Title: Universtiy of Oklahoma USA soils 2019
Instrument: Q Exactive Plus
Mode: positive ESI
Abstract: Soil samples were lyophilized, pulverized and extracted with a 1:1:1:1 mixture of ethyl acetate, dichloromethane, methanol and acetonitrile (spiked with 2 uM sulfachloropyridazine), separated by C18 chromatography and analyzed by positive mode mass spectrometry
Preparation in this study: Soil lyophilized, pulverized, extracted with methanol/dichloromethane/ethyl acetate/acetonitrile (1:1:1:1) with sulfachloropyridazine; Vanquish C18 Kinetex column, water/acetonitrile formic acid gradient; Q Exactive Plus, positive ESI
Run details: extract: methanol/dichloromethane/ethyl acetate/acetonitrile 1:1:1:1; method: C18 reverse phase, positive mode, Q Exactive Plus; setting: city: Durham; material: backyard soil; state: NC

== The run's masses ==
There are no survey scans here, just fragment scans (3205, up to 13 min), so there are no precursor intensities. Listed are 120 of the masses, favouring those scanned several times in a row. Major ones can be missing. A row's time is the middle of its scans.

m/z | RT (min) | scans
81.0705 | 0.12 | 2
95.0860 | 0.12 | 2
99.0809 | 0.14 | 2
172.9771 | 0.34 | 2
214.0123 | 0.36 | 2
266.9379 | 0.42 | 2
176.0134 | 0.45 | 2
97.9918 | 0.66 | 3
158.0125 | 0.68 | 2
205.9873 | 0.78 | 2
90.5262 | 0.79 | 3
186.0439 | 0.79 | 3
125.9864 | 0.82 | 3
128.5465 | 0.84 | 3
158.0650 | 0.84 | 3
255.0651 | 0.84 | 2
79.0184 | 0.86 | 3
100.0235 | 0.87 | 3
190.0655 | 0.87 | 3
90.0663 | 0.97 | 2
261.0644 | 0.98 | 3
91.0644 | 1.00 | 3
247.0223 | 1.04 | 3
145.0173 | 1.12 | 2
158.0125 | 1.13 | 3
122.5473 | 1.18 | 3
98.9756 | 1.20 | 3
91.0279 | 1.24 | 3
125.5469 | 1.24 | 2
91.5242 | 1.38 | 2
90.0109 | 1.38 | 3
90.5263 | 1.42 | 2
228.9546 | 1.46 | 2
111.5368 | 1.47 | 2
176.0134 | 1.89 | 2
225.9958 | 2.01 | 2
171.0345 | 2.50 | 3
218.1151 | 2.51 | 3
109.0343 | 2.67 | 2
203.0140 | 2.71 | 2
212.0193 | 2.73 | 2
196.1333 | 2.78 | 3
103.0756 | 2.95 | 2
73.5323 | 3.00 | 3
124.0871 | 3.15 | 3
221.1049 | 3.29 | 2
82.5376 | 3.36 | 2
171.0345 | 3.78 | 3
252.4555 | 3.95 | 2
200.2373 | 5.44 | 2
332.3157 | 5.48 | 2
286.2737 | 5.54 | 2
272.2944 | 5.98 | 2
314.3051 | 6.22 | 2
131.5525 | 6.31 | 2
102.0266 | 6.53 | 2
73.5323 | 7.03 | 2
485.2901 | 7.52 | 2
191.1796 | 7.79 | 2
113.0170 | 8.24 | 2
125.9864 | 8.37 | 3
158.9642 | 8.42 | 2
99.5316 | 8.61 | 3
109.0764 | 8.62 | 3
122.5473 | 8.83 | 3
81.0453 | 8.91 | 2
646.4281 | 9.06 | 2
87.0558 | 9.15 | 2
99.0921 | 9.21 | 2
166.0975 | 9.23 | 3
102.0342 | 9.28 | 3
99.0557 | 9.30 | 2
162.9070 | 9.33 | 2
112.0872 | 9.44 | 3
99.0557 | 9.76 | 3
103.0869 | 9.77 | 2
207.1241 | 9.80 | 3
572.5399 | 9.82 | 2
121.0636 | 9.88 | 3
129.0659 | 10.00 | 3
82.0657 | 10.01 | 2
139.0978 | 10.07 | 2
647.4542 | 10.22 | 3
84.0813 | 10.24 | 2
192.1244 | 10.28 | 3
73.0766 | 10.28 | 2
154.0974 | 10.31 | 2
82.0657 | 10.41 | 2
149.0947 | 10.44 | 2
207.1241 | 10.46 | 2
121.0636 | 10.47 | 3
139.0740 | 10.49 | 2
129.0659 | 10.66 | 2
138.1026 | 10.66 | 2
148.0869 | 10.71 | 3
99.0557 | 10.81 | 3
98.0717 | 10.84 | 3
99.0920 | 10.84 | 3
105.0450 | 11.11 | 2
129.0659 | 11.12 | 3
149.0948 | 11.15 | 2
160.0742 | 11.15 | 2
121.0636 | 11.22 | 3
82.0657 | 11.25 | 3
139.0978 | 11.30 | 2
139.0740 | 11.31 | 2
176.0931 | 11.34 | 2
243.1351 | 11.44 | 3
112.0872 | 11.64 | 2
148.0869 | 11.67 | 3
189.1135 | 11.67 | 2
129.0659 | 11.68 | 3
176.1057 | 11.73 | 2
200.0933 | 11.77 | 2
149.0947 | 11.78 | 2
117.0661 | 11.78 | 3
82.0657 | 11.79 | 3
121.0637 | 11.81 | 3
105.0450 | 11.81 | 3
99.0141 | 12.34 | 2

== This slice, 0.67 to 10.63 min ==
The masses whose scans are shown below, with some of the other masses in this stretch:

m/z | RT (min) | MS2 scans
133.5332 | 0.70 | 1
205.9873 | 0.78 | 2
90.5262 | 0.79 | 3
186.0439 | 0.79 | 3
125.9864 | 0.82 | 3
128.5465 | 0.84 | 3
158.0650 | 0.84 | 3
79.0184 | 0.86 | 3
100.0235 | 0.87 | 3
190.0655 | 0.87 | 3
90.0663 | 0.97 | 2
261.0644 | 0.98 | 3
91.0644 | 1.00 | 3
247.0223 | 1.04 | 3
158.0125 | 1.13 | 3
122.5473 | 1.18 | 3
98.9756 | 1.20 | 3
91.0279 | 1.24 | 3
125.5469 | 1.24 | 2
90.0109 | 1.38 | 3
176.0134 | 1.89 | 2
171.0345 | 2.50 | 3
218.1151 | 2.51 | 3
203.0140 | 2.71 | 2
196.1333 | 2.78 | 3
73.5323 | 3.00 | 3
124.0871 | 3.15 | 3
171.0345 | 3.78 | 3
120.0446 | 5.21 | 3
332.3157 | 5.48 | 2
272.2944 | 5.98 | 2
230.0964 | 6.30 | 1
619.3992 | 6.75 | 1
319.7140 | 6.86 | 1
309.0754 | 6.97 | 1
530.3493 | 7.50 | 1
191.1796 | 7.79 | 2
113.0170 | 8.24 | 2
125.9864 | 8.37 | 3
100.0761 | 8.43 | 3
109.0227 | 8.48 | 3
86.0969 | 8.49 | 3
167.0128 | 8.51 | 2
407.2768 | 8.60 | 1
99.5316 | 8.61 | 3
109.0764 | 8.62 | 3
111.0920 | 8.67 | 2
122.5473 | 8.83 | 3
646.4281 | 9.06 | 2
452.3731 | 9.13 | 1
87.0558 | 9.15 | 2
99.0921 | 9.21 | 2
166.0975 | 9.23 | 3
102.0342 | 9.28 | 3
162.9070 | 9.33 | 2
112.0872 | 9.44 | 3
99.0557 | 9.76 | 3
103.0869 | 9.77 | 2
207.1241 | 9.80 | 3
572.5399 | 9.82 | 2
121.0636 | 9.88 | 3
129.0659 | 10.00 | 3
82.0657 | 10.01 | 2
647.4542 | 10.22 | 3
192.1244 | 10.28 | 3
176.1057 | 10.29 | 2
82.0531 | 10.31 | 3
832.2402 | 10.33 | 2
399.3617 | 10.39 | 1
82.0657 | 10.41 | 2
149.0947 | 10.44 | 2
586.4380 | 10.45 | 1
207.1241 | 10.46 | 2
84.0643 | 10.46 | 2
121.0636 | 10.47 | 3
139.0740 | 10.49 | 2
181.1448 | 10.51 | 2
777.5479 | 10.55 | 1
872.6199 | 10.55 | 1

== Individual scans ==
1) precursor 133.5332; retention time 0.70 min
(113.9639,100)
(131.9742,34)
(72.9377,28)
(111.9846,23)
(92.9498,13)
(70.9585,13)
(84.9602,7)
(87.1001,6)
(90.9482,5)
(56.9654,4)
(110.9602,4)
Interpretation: Likely inorganic or metal-containing ion. (p = 0.80)

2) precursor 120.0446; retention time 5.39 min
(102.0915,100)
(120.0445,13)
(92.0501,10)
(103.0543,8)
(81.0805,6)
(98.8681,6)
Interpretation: Fragments with one fitting formula: 92.0501 C6H6N+. No formula scored well. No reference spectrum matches.

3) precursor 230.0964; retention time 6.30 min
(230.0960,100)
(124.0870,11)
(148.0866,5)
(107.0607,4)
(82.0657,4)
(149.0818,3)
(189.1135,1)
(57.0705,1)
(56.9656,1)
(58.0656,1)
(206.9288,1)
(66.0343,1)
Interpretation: Fragments with one fitting formula: 124.0870 C6H10N3+, 107.0607 C6H7N2+, 82.0657 C5H8N+, 58.0656 C3H8N+, 57.0705 C4H9+. Ranked ion formulas (unconfirmed): C9H16N3O2S+, score 0.22. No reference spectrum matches.

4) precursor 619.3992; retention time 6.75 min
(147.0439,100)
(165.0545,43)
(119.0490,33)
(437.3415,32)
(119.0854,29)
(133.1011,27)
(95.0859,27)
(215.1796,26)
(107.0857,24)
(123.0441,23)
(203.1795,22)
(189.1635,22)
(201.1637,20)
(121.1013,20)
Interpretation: Tentatively 3-O-cis-Coumaroylmaslinic acid, CC1(C)CCC2(C(=O)O)CCC3(C)C(=CCC4C5(C)CC(O)C(OC(=O)C=Cc6ccc(O)cc6)C(C)(C)C5CCC43C)C2C1 or a related isomer (C39H54O6, [M+H]+). (p = 0.51).
Ranked candidates for C39H54O6 [M+H]+: 3-O-cis-Coumaroylmaslinic acid, CC1(C)CCC2(C(=O)O)CCC3(C)C(=CCC4C5(C)CC(O)C(OC(=O)C=Cc6ccc(O)cc6)C(C)(C)C5CCC43C)C2C1 0.12; CC1CCC2(C(=O)O)CCC3(C)C(=CCC4C5(C)CC(O)C(OC(=O)C=Cc6ccc(O)cc6)C(C)(C)C5CCC43C)C2C1C 0.07; coumaroylhederagenin, CC1(C)CCC2(C(=O)O)CCC3(C)C(=CCC4C5(C)CCC(O)C(C)(COC(=O)C=Cc6ccc(O)cc6)C5CCC43C)C2C1 0.03; something else 0.78
Fragment ions: 95.0859 C7H11+; 107.0857 C8H11+; 119.0490 C8H7O+; 119.0854 C9H11+; 121.1013 C9H13+; 123.0441 C7H7O2+; 133.1011 C10H13+; 147.0439 C9H7O2+; 165.0545 C9H9O3+; 189.1635 C14H21+; 201.1637 C15H21+; 203.1795 C15H23+; 215.1796 C16H23+; 437.3415 C30H45O2+ (loss of C9H10O4)

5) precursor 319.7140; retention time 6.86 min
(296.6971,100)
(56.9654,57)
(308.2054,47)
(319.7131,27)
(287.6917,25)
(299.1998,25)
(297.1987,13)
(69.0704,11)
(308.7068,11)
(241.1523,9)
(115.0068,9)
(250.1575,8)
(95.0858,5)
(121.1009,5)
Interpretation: Fragments with one fitting formula: 95.0858 C7H11+, 69.0704 C5H9+. No formula scored well. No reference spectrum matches.

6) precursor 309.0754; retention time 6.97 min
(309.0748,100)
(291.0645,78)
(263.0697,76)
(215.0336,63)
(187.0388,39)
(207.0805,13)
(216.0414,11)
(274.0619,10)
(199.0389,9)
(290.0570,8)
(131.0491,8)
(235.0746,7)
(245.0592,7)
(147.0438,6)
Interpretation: Likely formula C18H12O5 ([M+H]+, ion C18H13O5+).

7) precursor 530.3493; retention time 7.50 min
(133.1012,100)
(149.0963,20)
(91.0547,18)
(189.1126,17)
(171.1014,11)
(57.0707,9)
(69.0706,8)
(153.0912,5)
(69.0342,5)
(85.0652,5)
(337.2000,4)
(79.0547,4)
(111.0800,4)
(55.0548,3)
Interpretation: Likely formula C31H44O6 ([M+NH4]+, ion C31H48NO6+). (p = 0.90).
Fragment ions: 57.0707 C4H9+; 69.0342 C4H5O+; 69.0706 C5H9+; 85.0652 C5H9O+; 91.0547 C7H7+; 133.1012 C10H13+; 149.0963 C10H13O+; 153.0912 C9H13O2+; 171.1014 C9H15O3+; 189.1126 C9H17O4+

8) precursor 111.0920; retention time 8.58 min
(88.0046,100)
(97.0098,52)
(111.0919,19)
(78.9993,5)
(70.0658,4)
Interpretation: Ion formula C6H11N2+; adduct and structure open. This scan alone may not settle the call. Much of the strong signal is not assigned to this ion.

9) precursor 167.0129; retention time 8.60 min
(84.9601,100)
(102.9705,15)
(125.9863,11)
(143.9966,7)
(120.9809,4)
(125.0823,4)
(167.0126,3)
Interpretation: Likely inorganic or metal-containing ion. (p = 0.80)

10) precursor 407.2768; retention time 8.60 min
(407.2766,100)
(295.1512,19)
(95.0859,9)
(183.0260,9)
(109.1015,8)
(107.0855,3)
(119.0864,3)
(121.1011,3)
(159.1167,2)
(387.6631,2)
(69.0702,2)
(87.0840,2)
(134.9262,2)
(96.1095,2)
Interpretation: Tentative composition C22H40NaO5+. (p = 0.68).
Fragment ions: 69.0702 C5H9+; 95.0859 C7H11+; 107.0855 C8H11+; 109.1015 C8H13+; 119.0864 C9H11+; 121.1011 C9H13+; 159.1167 C12H15+; 183.0260 C6H8NaO5+; 295.1512 C14H24NaO5+ (loss of C8H16); 407.2766 precursor

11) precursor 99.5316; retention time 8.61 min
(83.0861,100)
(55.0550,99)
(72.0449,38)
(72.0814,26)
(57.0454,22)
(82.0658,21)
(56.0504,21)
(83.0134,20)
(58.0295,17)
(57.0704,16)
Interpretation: No formula scored well. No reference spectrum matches.

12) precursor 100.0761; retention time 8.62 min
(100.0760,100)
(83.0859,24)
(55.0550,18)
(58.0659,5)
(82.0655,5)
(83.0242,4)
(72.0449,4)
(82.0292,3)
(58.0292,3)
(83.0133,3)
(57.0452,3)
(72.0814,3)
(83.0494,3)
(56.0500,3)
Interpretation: Ion formula C5H10NO+; adduct and structure open. (p = 1.00).
Fragment ions: 55.0550 C4H7+ (loss of CH3NO); 56.0500 C3H6N+ (loss of C2H4O); 58.0292 C2H4NO+ (loss of C3H6); 58.0659 C3H8N+ (loss of C2H2O); 72.0449 C3H6NO+ (loss of C2H4); 72.0814 C4H10N+ (loss of CO); 82.0655 C5H8N+ (loss of H2O); 83.0494 C5H7O+ (loss of NH3); 100.0760 precursor

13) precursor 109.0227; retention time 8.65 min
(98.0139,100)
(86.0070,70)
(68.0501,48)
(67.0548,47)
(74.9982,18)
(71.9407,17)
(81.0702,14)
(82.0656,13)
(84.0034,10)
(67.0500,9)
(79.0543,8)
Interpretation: No formula scored well. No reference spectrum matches.

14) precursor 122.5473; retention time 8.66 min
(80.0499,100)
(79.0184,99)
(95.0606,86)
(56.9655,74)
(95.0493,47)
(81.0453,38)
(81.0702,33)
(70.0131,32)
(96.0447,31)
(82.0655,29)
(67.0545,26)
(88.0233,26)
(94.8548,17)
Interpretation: No formula scored well. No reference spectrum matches.

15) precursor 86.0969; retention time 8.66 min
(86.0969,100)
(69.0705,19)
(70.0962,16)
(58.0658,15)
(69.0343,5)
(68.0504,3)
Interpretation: Precursor loses NH3 to 69.0705, C2H4 to 58.0658. Fragments with one fitting formula: 69.0705 C5H9+, 58.0658 C3H8N+. No formula scored well. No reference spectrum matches.

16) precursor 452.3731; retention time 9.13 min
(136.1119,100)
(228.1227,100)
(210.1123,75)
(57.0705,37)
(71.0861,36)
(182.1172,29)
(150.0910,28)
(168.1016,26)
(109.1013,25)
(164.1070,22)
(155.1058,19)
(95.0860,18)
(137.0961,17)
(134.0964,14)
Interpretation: Tentative composition C27H50NO4+. (p = 0.76).
Fragment ions: 57.0705 C4H9+; 71.0861 C5H11+; 95.0860 C7H11+; 109.1013 C8H13+; 134.0964 C9H12N+; 136.1119 C9H14N+; 137.0961 C9H13O+; 150.0910 C9H12NO+; 164.1070 C10H14NO+; 168.1016 C9H14NO2+; 182.1172 C10H16NO2+; 210.1123 C11H16NO3+; 228.1227 C11H18NO4+

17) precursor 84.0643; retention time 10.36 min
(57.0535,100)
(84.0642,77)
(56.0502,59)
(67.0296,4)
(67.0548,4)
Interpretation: Precursor loses HCN to 57.0535. No formula scored well. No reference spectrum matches.

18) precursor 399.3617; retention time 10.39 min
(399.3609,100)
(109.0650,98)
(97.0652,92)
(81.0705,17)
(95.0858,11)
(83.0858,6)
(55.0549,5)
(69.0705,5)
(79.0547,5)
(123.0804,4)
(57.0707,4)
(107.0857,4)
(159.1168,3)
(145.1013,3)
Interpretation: [M+H]+ of C28H46O; best candidate, uncertain: campest-4-en-3-one, CC(C)C(C)CCC(C)C1CCC2C3CCC4=CC(=O)CCC4(C)C3CCC12C. (p = 0.66).
Ranked candidates for C28H46O [M+H]+: campest-4-en-3-one, CC(C)C(C)CCC(C)C1CCC2C3CCC4=CC(=O)CCC4(C)C3CCC12C 0.66; CCC(C)CCCC(C)C1CCC2C3CCC4=CC(=O)CCC4(C)C3CCC12C 0.03; something else 0.31
Fragment ions: 55.0549 C4H7+; 69.0705 C5H9+; 79.0547 C6H7+; 81.0705 C6H9+; 83.0858 C6H11+; 95.0858 C7H11+; 97.0652 C6H9O+; 109.0650 C7H9O+; 123.0804 C8H11O+; 399.3609 precursor

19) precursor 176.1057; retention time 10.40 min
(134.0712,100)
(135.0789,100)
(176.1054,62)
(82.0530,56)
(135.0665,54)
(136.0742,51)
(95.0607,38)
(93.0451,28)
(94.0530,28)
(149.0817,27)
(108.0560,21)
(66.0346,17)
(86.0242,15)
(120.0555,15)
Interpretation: Fragments with one fitting formula: 135.0665 C6H7N4+, 134.0712 C7H8N3+, 120.0555 C6H6N3+, 108.0560 C5H6N3+. No formula scored well. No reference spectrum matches.

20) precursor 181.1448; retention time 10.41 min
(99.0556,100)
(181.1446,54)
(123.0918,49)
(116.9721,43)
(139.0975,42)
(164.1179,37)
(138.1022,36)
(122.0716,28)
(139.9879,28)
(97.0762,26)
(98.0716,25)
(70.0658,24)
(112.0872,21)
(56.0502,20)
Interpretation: Tentative composition C9H17N4+. (p = 0.68).
Fragment ions: 56.0502 C3H6N+ (loss of C6H11N3); 70.0658 C4H8N+ (loss of C5H9N3); 97.0762 C5H9N2+ (loss of C4H8N2); 98.0716 C4H8N3+ (loss of C5H9N); 112.0872 C5H10N3+ (loss of C4H7N); 122.0716 C6H8N3+ (loss of C3H9N); 123.0918 C7H11N2+ (loss of C2H6N2); 138.1022 C7H12N3+ (loss of C2H5N); 139.0975 C6H11N4+ (loss of C3H6); 164.1179 C9H14N3+ (loss of NH3); 181.1446 precursor

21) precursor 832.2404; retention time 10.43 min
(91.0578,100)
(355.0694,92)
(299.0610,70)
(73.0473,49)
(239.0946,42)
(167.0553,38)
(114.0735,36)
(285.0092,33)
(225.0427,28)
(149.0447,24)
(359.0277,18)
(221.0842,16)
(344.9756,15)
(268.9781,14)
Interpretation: Likely siloxane background ion. (p = 0.95)

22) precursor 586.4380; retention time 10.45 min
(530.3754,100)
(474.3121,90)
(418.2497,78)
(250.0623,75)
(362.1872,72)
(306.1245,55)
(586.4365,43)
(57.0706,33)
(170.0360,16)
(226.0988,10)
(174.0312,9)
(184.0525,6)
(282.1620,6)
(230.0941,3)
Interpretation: Likely formula C36H60NO3P ([M+H]+, ion C36H61NO3P+). (p = 0.80).
Ranked candidates for C36H60NO3P [M+H]+: CCCCN(CCCC)P(=O)(Oc1ccc(C(C)(C)C)cc1C(C)(C)C)Oc1ccc(C(C)(C)C)cc1C(C)(C)C (in silico) 0.11; CC(C)(C)c1cc(C(C)(C)C)c(OP(N)(=O)Oc2c(C(C)(C)C)cc(C(C)(C)C)cc2C(C)(C)C)c(C(C)(C)C)c1 (in silico) 0.03; something else 0.86
Fragment ions: 57.0706 C4H9+; 174.0312 C6H9NO3P+; 250.0623 C12H13NO3P+; 362.1872 C20H29NO3P+; 530.3754 C32H53NO3P+ (loss of C4H8); 586.4365 precursor

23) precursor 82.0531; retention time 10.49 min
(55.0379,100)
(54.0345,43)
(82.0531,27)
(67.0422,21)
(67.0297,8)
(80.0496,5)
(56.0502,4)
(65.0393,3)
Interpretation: Fragments with one fitting formula: 67.0297 C3H3N2+, 54.0345 C3H4N+. No formula scored well. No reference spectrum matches.

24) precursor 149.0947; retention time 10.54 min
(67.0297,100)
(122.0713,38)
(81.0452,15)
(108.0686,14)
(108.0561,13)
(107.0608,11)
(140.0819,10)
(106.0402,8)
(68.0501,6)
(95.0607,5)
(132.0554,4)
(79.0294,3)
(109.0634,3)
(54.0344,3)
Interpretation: Fragments with one fitting formula: 122.0713 C6H8N3+, 108.0561 C5H6N3+, 107.0608 C6H7N2+, 106.0402 C5H4N3+, 95.0607 C5H7N2+, 81.0452 C4H5N2+. No formula scored well. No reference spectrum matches.

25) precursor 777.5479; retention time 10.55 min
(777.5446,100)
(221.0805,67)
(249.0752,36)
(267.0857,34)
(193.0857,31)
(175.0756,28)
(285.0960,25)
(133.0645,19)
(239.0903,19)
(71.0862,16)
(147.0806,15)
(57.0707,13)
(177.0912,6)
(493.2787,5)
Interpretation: Fragments with one fitting formula: 71.0862 C5H11+. No formula scored well. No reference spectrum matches.

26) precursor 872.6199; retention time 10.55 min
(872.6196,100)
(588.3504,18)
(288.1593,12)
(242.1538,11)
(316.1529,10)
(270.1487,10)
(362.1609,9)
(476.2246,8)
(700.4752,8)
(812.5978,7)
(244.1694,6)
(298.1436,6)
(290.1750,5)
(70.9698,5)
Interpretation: Precursor loses C2H4O2 to 812.5978. No formula scored well. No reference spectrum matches.

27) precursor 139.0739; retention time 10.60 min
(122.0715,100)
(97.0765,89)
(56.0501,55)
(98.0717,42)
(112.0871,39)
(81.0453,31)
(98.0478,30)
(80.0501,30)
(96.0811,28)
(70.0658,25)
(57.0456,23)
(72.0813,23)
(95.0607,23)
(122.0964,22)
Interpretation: Fragments with one fitting formula: 122.0715 C6H8N3+, 98.0717 C4H8N3+, 97.0765 C5H9N2+, 95.0607 C5H7N2+, 81.0453 C4H5N2+, 80.0501 C5H6N+, 72.0813 C4H10N+, 70.0658 C4H8N+. Often a marker: 70.0658 (proline immonium); isomers are possible. No formula scored well. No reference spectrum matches.

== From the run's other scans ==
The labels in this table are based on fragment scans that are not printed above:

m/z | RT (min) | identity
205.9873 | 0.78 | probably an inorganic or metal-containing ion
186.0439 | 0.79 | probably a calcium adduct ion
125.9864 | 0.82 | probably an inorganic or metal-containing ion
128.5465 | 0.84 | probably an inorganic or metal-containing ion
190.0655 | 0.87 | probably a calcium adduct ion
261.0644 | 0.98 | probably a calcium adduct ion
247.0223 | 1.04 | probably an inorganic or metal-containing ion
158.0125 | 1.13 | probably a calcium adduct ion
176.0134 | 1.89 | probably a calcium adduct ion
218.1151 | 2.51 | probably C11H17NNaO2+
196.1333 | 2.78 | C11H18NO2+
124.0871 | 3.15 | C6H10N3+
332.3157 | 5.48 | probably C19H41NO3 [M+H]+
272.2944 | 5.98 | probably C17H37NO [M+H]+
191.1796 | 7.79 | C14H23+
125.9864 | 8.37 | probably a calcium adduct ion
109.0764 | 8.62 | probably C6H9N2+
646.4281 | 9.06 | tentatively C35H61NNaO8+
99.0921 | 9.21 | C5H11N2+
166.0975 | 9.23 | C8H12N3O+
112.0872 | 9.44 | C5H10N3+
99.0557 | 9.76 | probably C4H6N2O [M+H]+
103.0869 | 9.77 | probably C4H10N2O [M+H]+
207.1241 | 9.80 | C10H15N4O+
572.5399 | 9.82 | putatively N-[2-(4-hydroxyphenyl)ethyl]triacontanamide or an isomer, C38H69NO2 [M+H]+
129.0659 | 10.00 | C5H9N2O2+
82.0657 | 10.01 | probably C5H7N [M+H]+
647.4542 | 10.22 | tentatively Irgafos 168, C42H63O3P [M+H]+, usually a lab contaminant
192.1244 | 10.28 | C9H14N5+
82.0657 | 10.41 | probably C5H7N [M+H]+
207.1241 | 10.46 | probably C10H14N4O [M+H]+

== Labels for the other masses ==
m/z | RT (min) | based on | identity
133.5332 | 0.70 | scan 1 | probably an inorganic or metal-containing ion
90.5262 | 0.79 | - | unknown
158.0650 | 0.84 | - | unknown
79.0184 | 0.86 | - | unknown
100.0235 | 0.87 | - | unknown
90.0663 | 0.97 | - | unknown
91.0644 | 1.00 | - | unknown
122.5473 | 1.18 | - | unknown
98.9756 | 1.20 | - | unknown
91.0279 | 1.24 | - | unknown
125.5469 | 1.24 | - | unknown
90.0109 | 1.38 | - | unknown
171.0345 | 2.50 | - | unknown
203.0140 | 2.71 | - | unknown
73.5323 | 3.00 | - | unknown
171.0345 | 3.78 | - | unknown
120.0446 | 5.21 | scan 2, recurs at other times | unknown (perhaps background, or a peak's tail)
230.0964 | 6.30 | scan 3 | unknown
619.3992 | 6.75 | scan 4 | tentatively 3-O-cis-Coumaroylmaslinic acid or an isomer, C39H54O6 [M+H]+
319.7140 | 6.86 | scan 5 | unknown
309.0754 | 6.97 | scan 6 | probably C18H12O5 [M+H]+
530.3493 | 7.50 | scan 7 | probably C31H44O6 [M+NH4]+
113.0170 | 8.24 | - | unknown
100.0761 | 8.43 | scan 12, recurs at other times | C5H10NO+ (perhaps background, or a peak's tail)
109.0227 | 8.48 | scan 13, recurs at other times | unknown (perhaps background, or a peak's tail)
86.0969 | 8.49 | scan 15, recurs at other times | unknown (perhaps background, or a peak's tail)
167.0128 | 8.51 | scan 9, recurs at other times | probably an inorganic or metal-containing ion (perhaps background, or a peak's tail)
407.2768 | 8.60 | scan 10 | tentatively C22H40NaO5+
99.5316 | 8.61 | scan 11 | unknown
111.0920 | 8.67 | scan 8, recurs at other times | probably C6H11N2+ (the spectrum may be mixed) (perhaps background, or a peak's tail)
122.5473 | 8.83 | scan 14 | unknown
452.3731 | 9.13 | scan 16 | tentatively C27H50NO4+
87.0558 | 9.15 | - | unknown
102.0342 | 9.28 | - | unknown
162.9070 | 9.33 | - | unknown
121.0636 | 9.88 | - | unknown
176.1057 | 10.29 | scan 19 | unknown
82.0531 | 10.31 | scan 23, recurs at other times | unknown (perhaps background, or a peak's tail)
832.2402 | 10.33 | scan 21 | probably a siloxane background ion
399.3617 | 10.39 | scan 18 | tentatively campest-4-en-3-one, C28H46O [M+H]+
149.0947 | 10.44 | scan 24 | unknown
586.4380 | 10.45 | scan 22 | probably C36H60NO3P [M+H]+
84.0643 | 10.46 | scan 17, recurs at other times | unknown (perhaps background, or a peak's tail)
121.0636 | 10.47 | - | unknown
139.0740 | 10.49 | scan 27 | unknown
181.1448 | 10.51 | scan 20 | tentatively C9H17N4+
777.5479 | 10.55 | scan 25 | unknown
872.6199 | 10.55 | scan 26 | unknown